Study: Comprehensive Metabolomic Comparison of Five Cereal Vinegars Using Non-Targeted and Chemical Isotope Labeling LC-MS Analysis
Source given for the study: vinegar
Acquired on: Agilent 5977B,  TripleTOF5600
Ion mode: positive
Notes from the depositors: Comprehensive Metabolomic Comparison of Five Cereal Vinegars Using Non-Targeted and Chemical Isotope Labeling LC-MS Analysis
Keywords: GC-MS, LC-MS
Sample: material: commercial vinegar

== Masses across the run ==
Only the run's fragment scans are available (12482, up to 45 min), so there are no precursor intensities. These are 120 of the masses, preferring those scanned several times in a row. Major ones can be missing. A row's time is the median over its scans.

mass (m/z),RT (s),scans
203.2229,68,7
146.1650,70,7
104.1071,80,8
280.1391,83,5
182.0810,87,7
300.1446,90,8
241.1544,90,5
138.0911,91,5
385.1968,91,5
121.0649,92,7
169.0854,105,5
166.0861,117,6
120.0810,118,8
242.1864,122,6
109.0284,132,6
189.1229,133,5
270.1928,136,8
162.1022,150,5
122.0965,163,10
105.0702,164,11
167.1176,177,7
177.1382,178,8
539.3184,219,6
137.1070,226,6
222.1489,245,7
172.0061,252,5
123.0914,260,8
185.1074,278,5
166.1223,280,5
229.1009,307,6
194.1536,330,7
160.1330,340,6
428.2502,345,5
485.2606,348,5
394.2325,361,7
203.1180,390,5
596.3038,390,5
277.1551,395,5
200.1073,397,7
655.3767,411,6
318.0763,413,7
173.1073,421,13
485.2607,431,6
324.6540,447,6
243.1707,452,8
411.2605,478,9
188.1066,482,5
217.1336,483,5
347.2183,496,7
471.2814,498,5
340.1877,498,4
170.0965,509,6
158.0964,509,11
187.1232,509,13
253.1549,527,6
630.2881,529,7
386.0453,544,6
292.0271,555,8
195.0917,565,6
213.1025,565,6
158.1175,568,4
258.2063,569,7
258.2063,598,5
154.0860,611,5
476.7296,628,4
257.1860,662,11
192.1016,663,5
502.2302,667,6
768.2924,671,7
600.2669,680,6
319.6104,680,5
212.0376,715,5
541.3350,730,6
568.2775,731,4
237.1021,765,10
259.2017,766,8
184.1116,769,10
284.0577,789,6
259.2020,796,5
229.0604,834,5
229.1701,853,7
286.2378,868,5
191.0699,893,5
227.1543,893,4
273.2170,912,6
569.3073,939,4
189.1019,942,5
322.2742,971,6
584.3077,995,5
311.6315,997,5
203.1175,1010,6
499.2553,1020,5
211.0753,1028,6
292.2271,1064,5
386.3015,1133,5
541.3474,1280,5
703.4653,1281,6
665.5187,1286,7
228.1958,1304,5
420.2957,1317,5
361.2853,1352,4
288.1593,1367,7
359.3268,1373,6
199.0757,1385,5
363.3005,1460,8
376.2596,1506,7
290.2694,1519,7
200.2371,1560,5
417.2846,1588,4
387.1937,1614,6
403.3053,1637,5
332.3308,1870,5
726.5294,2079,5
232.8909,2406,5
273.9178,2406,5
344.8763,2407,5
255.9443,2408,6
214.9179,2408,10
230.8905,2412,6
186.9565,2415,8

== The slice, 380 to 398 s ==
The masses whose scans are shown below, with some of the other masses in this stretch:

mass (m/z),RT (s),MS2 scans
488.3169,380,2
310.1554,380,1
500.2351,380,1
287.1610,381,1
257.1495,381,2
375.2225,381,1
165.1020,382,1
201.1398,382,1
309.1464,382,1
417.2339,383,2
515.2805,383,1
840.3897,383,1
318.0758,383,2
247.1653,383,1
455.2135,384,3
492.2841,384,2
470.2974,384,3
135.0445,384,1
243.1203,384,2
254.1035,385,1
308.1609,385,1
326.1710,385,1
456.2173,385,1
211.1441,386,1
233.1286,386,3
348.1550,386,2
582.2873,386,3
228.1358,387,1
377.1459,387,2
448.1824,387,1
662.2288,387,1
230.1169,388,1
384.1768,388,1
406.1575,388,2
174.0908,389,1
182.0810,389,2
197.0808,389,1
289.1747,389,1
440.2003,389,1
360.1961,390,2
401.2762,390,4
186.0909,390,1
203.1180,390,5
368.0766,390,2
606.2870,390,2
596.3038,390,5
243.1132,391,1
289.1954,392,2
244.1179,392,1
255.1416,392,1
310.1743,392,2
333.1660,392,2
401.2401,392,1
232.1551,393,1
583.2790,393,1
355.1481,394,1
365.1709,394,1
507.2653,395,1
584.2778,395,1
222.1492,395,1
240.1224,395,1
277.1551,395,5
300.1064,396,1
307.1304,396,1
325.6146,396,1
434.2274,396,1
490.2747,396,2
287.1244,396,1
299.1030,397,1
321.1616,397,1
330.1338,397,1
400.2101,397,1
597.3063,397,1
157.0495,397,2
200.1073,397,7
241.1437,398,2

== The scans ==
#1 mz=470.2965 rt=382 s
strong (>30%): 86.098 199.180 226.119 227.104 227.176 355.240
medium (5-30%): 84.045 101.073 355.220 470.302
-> Ion C22H40N5O6+, likely [M+H]+ of C22H39N5O6; structure open.
Fragment ions: 84.045 = C4H6NO+ | 86.098 = C5H12N+ | 226.119 = C10H16N3O3+ | 227.104 = C10H15N2O4+ | 227.176 = C12H23N2O2+ | 355.220 = C16H29N5O4+• | 355.240 = C20H29N5O+• | 470.302 = C22H40N5O6+ (precursor)

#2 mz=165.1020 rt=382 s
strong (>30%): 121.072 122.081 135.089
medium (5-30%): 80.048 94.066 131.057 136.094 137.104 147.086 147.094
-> Tentative composition C9H13N2O+. Possibly formed in the source.

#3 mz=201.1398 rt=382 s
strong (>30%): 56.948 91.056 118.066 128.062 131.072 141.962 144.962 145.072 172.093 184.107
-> By mass alone: 118.066 C8H8N+. Formula: undetermined. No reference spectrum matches.

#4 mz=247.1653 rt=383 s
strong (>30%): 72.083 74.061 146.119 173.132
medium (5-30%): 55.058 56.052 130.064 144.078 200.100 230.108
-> Tentative composition C11H23N2O4+. A better scan would help confirm this. Some main peaks are unassigned, so the spectrum may be mixed.

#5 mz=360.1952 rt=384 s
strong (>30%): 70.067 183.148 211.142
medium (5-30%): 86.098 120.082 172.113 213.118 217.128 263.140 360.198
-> Tentative composition C16H30N3O4S+. This spectrum alone may not be enough to confirm it.

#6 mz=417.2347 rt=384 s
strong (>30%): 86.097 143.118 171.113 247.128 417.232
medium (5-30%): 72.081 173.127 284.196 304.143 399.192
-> Ion C18H33N4O7+, likely [M+H]+ of C18H32N4O7; structure open.
Fragment ions: 72.081 = C4H10N+ | 86.097 = C5H12N+ | 143.118 = C7H15N2O+ | 171.113 = C8H15N2O2+ | 247.128 = C10H19N2O5+ | 284.196 = C14H26N3O3+ | 304.143 = C16H20N2O4+• | 417.232 = C18H33N4O7+ (precursor)

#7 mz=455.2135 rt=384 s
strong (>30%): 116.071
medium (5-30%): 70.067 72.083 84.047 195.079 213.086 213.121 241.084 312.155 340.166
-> Ion C20H31N4O8+, likely [M+H]+ of C20H30N4O8; structure open.
Fragment ions: 116.071 = C5H10NO2+ | 195.079 = C12H9N3+• | 213.121 = C5H17N4O5+ | 241.084 = C10H13N2O5+ | 312.155 = C14H22N3O5+ | 340.166 = C19H22N3O3+
Structure candidates for C20H32N4O9 [M+H-H2O]+, most likely first: CC(C)C(NC(=O)C(CCC(=O)O)NC(=O)C(N)CCC(=O)O)C(=O)N1CCCC1C(=O)O (in silico) (0.18) | other (0.82)

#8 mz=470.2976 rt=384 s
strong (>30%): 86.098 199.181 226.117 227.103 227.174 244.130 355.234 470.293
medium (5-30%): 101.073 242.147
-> Ion C22H40N5O6+, likely [M+H]+ of C22H39N5O6; structure open.
Fragment ions: 199.181 = C11H23N2O+ | 227.103 = C10H15N2O4+ | 242.147 = C6H20N5O5+ | 244.130 = C10H18N3O4+ | 355.234 = C17H31N4O4+

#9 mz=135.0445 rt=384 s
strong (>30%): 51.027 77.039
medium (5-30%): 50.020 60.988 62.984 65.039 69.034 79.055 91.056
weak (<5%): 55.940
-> Ion C8H7O2+, likely [M+H]+ of C8H6O2; structure open.
Fragment ions: 65.039 = C5H5+ loss of C3H2O2 | 69.034 = C4H5O+ loss of C4H2O | 77.039 = C6H5+ loss of C2H2O2 | 79.055 = C6H7+ loss of C2O2

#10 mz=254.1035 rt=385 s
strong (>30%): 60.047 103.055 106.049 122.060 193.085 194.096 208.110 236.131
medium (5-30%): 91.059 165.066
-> By mass alone: 106.049 C3H8NO3+, 103.055 C8H7+. Formula: undetermined. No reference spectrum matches.

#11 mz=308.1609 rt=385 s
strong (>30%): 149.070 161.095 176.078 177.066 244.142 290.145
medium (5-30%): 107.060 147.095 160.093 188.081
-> By mass alone: 107.060 C6H7N2+. Formula: undetermined. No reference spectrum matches.

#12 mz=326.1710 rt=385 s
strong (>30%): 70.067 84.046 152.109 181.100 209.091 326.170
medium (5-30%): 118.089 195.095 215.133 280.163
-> Tentative composition C15H24N3O5+. Possibly formed in the source.

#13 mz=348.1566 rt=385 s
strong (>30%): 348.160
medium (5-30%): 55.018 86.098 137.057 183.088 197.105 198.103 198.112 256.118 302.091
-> By mass alone: 55.018 C3H3O+. Formula: undetermined. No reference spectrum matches.

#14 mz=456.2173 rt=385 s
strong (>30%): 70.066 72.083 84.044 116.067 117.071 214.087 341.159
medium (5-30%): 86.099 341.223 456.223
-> Tentative composition C20H31N4O8+. What was isolated is the M+1 isotope of that ion.

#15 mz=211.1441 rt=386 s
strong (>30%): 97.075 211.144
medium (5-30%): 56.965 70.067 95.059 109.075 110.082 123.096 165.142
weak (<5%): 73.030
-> Tentative composition C11H19N2O2+. This spectrum alone may not be enough to confirm it.

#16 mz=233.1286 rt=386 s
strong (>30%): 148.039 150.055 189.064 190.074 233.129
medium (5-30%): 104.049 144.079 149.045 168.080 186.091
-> Ion C13H17N2O2+, likely [M+H]+ of C13H16N2O2; structure open.
Fragment ions: 104.049 = C7H6N+ | 148.039 = C8H6NO2+ loss of C5H11N | 150.055 = C8H8NO2+ loss of C5H9N | 168.080 = C12H10N+ | 186.091 = C12H12NO+ loss of CH5NO | 190.074 = C10H10N2O2+• | 233.129 = C13H17N2O2+ (precursor)
Structure candidates for C13H16N2O2 [M+H]+, most likely first: Cc1nc(CC(C)C)n2ccc(C(=O)O)cc12 (0.27) | Cc1nc(CC(C)C)n2cc(C(=O)O)ccc12 (0.14) | Cc1nc(CC(C)C)n2c(C(=O)O)cccc12 (0.04) | other (0.55)

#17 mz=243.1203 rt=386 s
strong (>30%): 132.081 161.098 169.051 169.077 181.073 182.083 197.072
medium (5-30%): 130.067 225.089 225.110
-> Mass differences fit H2O to 225.110. By mass alone: 132.081 C9H10N+. Formula: undetermined. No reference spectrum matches.

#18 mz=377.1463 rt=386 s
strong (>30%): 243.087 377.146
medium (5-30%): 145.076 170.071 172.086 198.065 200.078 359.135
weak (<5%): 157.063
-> [M+H]+ of Riboflavin (C17H20N4O6); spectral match. c1c(C)c(C)cc2c1nc1c(=O)[nH]c(=O)nc-1n2CC(O)C(O)C(O)CO.
Fragment ions: 198.065 = C8H10N2O4+• | 359.135 = C17H19N4O5+ loss of H2O | 377.146 = C17H21N4O6+ (precursor)

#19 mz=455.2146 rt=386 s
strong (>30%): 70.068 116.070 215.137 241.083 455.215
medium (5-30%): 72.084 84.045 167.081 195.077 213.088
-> Ion C20H31N4O8+, likely [M+H]+ of C20H30N4O8; structure open. Class: Carboxylic acids and derivatives.
Fragment ions: 84.045 = C4H6NO+ | 116.070 = C5H10NO2+ | 167.081 = C8H11N2O2+ | 195.077 = C9H11N2O3+ | 213.088 = C9H13N2O4+ | 241.083 = C10H13N2O5+ | 455.215 = C20H31N4O8+ (precursor)
Structure candidates for C20H32N4O9 [M+H-H2O]+, most likely first: CC(C)C(NC(=O)C(CCC(=O)O)NC(=O)C(N)CCC(=O)O)C(=O)N1CCCC1C(=O)O (in silico) (0.18) | other (0.82)

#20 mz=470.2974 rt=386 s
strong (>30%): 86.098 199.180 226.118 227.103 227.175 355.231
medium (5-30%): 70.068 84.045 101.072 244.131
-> Ion C22H40N5O6+, likely [M+H]+ of C22H39N5O6; structure open.
Fragment ions: 84.045 = C4H6NO+ | 86.098 = C5H12N+ | 227.103 = C10H15N2O4+ | 244.131 = C10H18N3O4+

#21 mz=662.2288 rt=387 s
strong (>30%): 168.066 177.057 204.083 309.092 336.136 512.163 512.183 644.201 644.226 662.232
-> Ion C28H40NO17+, likely [M+H]+ of C28H39NO17; structure open.
Fragment ions: 168.066 = C8H10NO3+ | 177.057 = C13H7N+• | 309.092 = C22H13O2+ | 336.136 = C21H20O4+• | 512.163 = C19H30NO15+ | 512.183 = C16H34NO17+ | 644.201 = C28H36O17+• | 662.232 = C28H40NO17+ (precursor)

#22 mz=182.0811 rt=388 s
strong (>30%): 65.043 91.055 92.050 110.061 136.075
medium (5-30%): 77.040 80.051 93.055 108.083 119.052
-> Ion C9H12NO3+, likely [M+H]+ of C9H11NO3; structure open.
Fragment ions: 77.040 = C6H5+ | 80.051 = C5H6N+ | 91.055 = C7H7+ loss of C2H5NO3 | 92.050 = C6H6N+ loss of C3H6O3 | 110.061 = C6H8NO+ loss of C3H4O2 | 136.075 = C8H10NO+ loss of CH2O2

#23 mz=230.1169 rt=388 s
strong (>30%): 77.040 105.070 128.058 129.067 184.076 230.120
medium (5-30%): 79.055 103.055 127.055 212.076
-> Mass differences fit C2H6O to 184.076. By mass alone: 127.055 C10H7+, 105.070 C8H9+, 103.055 C8H7+, 79.055 C6H7+. Formula: undetermined. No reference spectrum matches.

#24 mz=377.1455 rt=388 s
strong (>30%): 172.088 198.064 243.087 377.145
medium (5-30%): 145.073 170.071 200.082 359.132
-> C17H20N4O6, [M+H]+: Riboflavin or an isomer (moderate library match). Cc1cc2nc3c(=O)[nH]c(=O)nc-3n(CC(O)C(O)C(O)CO)c2cc1C.
Fragment ions: 172.088 = C10H10N3+ | 198.064 = C8H10N2O4+• | 200.082 = C11H10N3O+ | 377.145 = C17H21N4O6+ (precursor)

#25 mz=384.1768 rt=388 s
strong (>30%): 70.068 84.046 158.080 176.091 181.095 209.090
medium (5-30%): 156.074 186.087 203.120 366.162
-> Tentative composition C17H26N3O7+.
Fragment ions: 84.046 = C4H6NO+ | 176.091 = C7H14NO4+ | 186.087 = C7H12N3O3+ | 203.120 = C12H15N2O+
Structure candidates for C17H25N3O7 [M+H]+, most likely first: CCOC(=O)C(CCC(=O)O)NC(=O)C1CCCN1C(=O)C1CCC(=O)N1 (in silico) (0.10) | other (0.90)

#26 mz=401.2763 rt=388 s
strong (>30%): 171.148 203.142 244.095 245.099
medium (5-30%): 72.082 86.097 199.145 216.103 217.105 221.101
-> Ion C19H37N4O5+, likely [M+H]+ of C19H36N4O5; structure open. A better scan would help confirm this.
Fragment ions: 72.082 = C4H10N+ | 86.097 = C5H12N+ | 199.145 = C10H19N2O2+ | 203.142 = C12H17N3+• | 216.103 = C13H14NO2+ | 244.095 = C9H14N3O5+
Structure candidates for C19H36N4O5 [M+H]+, most likely first: CCC(C)C(NC(=O)C(NC(=O)C(N)C(C)C)C(C)C)C(=O)NC(C)C(=O)O (0.11) | CCC(C)C(NC(=O)C(C)NC(=O)C(NC(=O)C(N)C(C)C)C(C)C)C(=O)O (in silico) (0.05) | CC(C)CC(NC(=O)C(C)NC(=O)C(NC(=O)C(N)C(C)C)C(C)C)C(=O)O (in silico) (0.04) | other (0.80)

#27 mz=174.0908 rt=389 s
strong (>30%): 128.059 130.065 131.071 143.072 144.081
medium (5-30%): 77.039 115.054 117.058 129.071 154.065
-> Tentative composition C11H12NO+. Possibly formed in the source.

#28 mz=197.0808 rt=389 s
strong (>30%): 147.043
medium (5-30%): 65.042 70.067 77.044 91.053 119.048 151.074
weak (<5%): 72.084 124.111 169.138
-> Tentative composition C10H13O4+. This spectrum alone may not be enough to confirm it.

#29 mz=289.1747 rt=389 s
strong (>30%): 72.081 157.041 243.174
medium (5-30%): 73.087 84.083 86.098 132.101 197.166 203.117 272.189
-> Ion C13H25N2O5+, likely [M+H]+ of C13H24N2O5; structure open. Some main peaks are unassigned, so the spectrum may be mixed.

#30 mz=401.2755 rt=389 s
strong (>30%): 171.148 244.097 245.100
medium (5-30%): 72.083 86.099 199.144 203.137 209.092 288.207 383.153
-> Ion C19H37N4O5+, likely [M+H]+ of C19H36N4O5; structure open. A better scan would help confirm this.
Fragment ions: 199.144 = C10H19N2O2+ | 209.092 = C10H13N2O3+ | 245.100 = C9H15N3O5+• | 288.207 = C17H26N3O+
Structure candidates for C19H36N4O5 [M+H]+, most likely first: CCC(C)C(NC(=O)C(NC(=O)C(N)C(C)C)C(C)C)C(=O)NC(C)C(=O)O (0.11) | CCC(C)C(NC(=O)C(C)NC(=O)C(NC(=O)C(N)C(C)C)C(C)C)C(=O)O (in silico) (0.05) | CC(C)CC(NC(=O)C(C)NC(=O)C(NC(=O)C(N)C(C)C)C(C)C)C(=O)O (in silico) (0.04) | other (0.80)

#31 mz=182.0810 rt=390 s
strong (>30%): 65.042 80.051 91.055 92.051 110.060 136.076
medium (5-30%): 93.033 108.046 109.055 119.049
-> Ion C9H12NO3+, likely [M+H]+ of C9H11NO3; structure open.
Fragment ions: 91.055 = C7H7+ loss of C2H5NO3 | 92.051 = C6H6N+ loss of C3H6O3 | 93.033 = C6H5O+ loss of C3H7NO2 | 110.060 = C6H8NO+ loss of C3H4O2 | 119.049 = C8H7O+ loss of CH5NO2 | 136.076 = C8H10NO+ loss of CH2O2

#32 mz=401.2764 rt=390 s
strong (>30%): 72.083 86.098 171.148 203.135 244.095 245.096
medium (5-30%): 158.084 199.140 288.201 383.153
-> The ion is C19H37N4O5+. A better scan would help confirm this. Some main peaks are unassigned, so the spectrum may be mixed.

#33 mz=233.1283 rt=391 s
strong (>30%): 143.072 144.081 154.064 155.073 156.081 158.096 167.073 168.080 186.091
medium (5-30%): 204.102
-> Ion C13H17N2O2+, likely [M+H]+ of C13H16N2O2; structure open.
Fragment ions: 144.081 = C10H10N+ loss of C3H7NO2 | 155.073 = C11H9N+• | 156.081 = C11H10N+ loss of C2H7NO2 | 158.096 = C11H12N+ loss of C2H5NO2 | 167.073 = C12H9N+• | 168.080 = C12H10N+ | 186.091 = C12H12NO+ loss of CH5NO | 204.102 = C12H14NO2+ loss of CH3N

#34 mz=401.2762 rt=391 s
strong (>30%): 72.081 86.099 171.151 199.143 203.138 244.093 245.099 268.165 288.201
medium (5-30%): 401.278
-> The ion is C19H37N4O5+. A better scan would help confirm this.

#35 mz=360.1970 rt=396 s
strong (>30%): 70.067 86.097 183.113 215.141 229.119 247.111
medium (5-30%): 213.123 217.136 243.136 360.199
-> By mass alone: 86.097 C5H12N+. Formula: undetermined. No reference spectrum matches.

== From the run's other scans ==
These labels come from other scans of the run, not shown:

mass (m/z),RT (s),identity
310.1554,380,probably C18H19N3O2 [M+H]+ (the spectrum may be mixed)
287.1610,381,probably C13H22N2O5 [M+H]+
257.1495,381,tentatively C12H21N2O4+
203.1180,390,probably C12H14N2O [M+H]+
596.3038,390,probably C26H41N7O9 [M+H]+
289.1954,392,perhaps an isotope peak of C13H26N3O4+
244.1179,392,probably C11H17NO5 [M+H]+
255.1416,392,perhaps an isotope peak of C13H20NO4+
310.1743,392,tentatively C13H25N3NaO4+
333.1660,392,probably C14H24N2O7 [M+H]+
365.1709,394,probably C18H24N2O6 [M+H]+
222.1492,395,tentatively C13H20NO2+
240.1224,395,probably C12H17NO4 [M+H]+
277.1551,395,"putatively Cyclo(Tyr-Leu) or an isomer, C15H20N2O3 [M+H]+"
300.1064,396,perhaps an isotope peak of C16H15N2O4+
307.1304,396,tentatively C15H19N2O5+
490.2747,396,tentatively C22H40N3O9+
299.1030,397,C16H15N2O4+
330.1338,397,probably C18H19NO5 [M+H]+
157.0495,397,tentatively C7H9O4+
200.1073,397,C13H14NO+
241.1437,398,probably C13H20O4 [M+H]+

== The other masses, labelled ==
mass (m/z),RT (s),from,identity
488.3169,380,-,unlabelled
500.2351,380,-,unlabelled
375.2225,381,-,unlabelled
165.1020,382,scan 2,tentatively C9H13N2O+
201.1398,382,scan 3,unlabelled
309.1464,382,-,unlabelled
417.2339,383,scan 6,probably C18H32N4O7 [M+H]+
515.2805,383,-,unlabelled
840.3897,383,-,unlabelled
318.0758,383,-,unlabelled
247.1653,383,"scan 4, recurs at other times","tentatively C11H23N2O4+ (the spectrum may be mixed) (perhaps background, or a peak's tail)"
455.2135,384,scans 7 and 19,probably C20H30N4O8 [M+H]+
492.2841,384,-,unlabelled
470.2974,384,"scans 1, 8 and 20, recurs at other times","probably C22H39N5O6 [M+H]+ (perhaps background, or a peak's tail)"
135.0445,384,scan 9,probably C8H6O2 [M+H]+
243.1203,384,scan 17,unlabelled
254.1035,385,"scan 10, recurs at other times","unlabelled (perhaps background, or a peak's tail)"
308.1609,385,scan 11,unlabelled
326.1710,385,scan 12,tentatively C15H24N3O5+
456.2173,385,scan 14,perhaps an isotope peak of C20H31N4O8+
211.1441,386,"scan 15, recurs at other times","tentatively C11H19N2O2+ (perhaps background, or a peak's tail)"
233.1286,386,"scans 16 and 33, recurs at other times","probably C13H16N2O2 [M+H]+ (perhaps background, or a peak's tail)"
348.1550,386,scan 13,unlabelled
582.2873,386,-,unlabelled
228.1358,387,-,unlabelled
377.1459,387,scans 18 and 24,"putatively Riboflavin, C17H20N4O6 [M+H]+"
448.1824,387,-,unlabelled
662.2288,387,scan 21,probably C28H39NO17 [M+H]+
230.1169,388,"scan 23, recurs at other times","unlabelled (perhaps background, or a peak's tail)"
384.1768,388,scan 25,tentatively C17H26N3O7+
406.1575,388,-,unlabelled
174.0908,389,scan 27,tentatively C11H12NO+
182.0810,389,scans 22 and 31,probably C9H11NO3 [M+H]+
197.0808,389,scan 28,tentatively C10H13O4+
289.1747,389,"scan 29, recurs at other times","probably C13H24N2O5 [M+H]+ (the spectrum may be mixed) (perhaps background, or a peak's tail)"
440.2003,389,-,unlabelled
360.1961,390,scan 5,tentatively C16H30N3O4S+
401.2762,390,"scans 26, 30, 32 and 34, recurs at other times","probably C19H36N4O5 [M+H]+ (perhaps background, or a peak's tail)"
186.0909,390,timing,probably [M+H-NH3]+ of the molecule that gives 203.1180 (C12H14N2O)
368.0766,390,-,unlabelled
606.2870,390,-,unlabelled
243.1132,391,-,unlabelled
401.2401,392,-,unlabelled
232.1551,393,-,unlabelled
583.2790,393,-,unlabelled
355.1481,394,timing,probably [M+Na]+ of the molecule that gives 333.1660 (C14H24N2O7)
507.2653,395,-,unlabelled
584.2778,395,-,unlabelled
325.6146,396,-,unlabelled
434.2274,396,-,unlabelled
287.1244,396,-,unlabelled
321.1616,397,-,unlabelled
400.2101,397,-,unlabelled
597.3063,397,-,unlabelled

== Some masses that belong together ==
- At 390 s, 2 masses probably come from one molecule, C12H14N2O: 203.1180 [M+H]+ and 186.0909 [M+H-NH3]+.
- At 392 s, 2 masses probably come from one molecule, C14H24N2O7: 333.1660 [M+H]+ and 355.1481 [M+Na]+.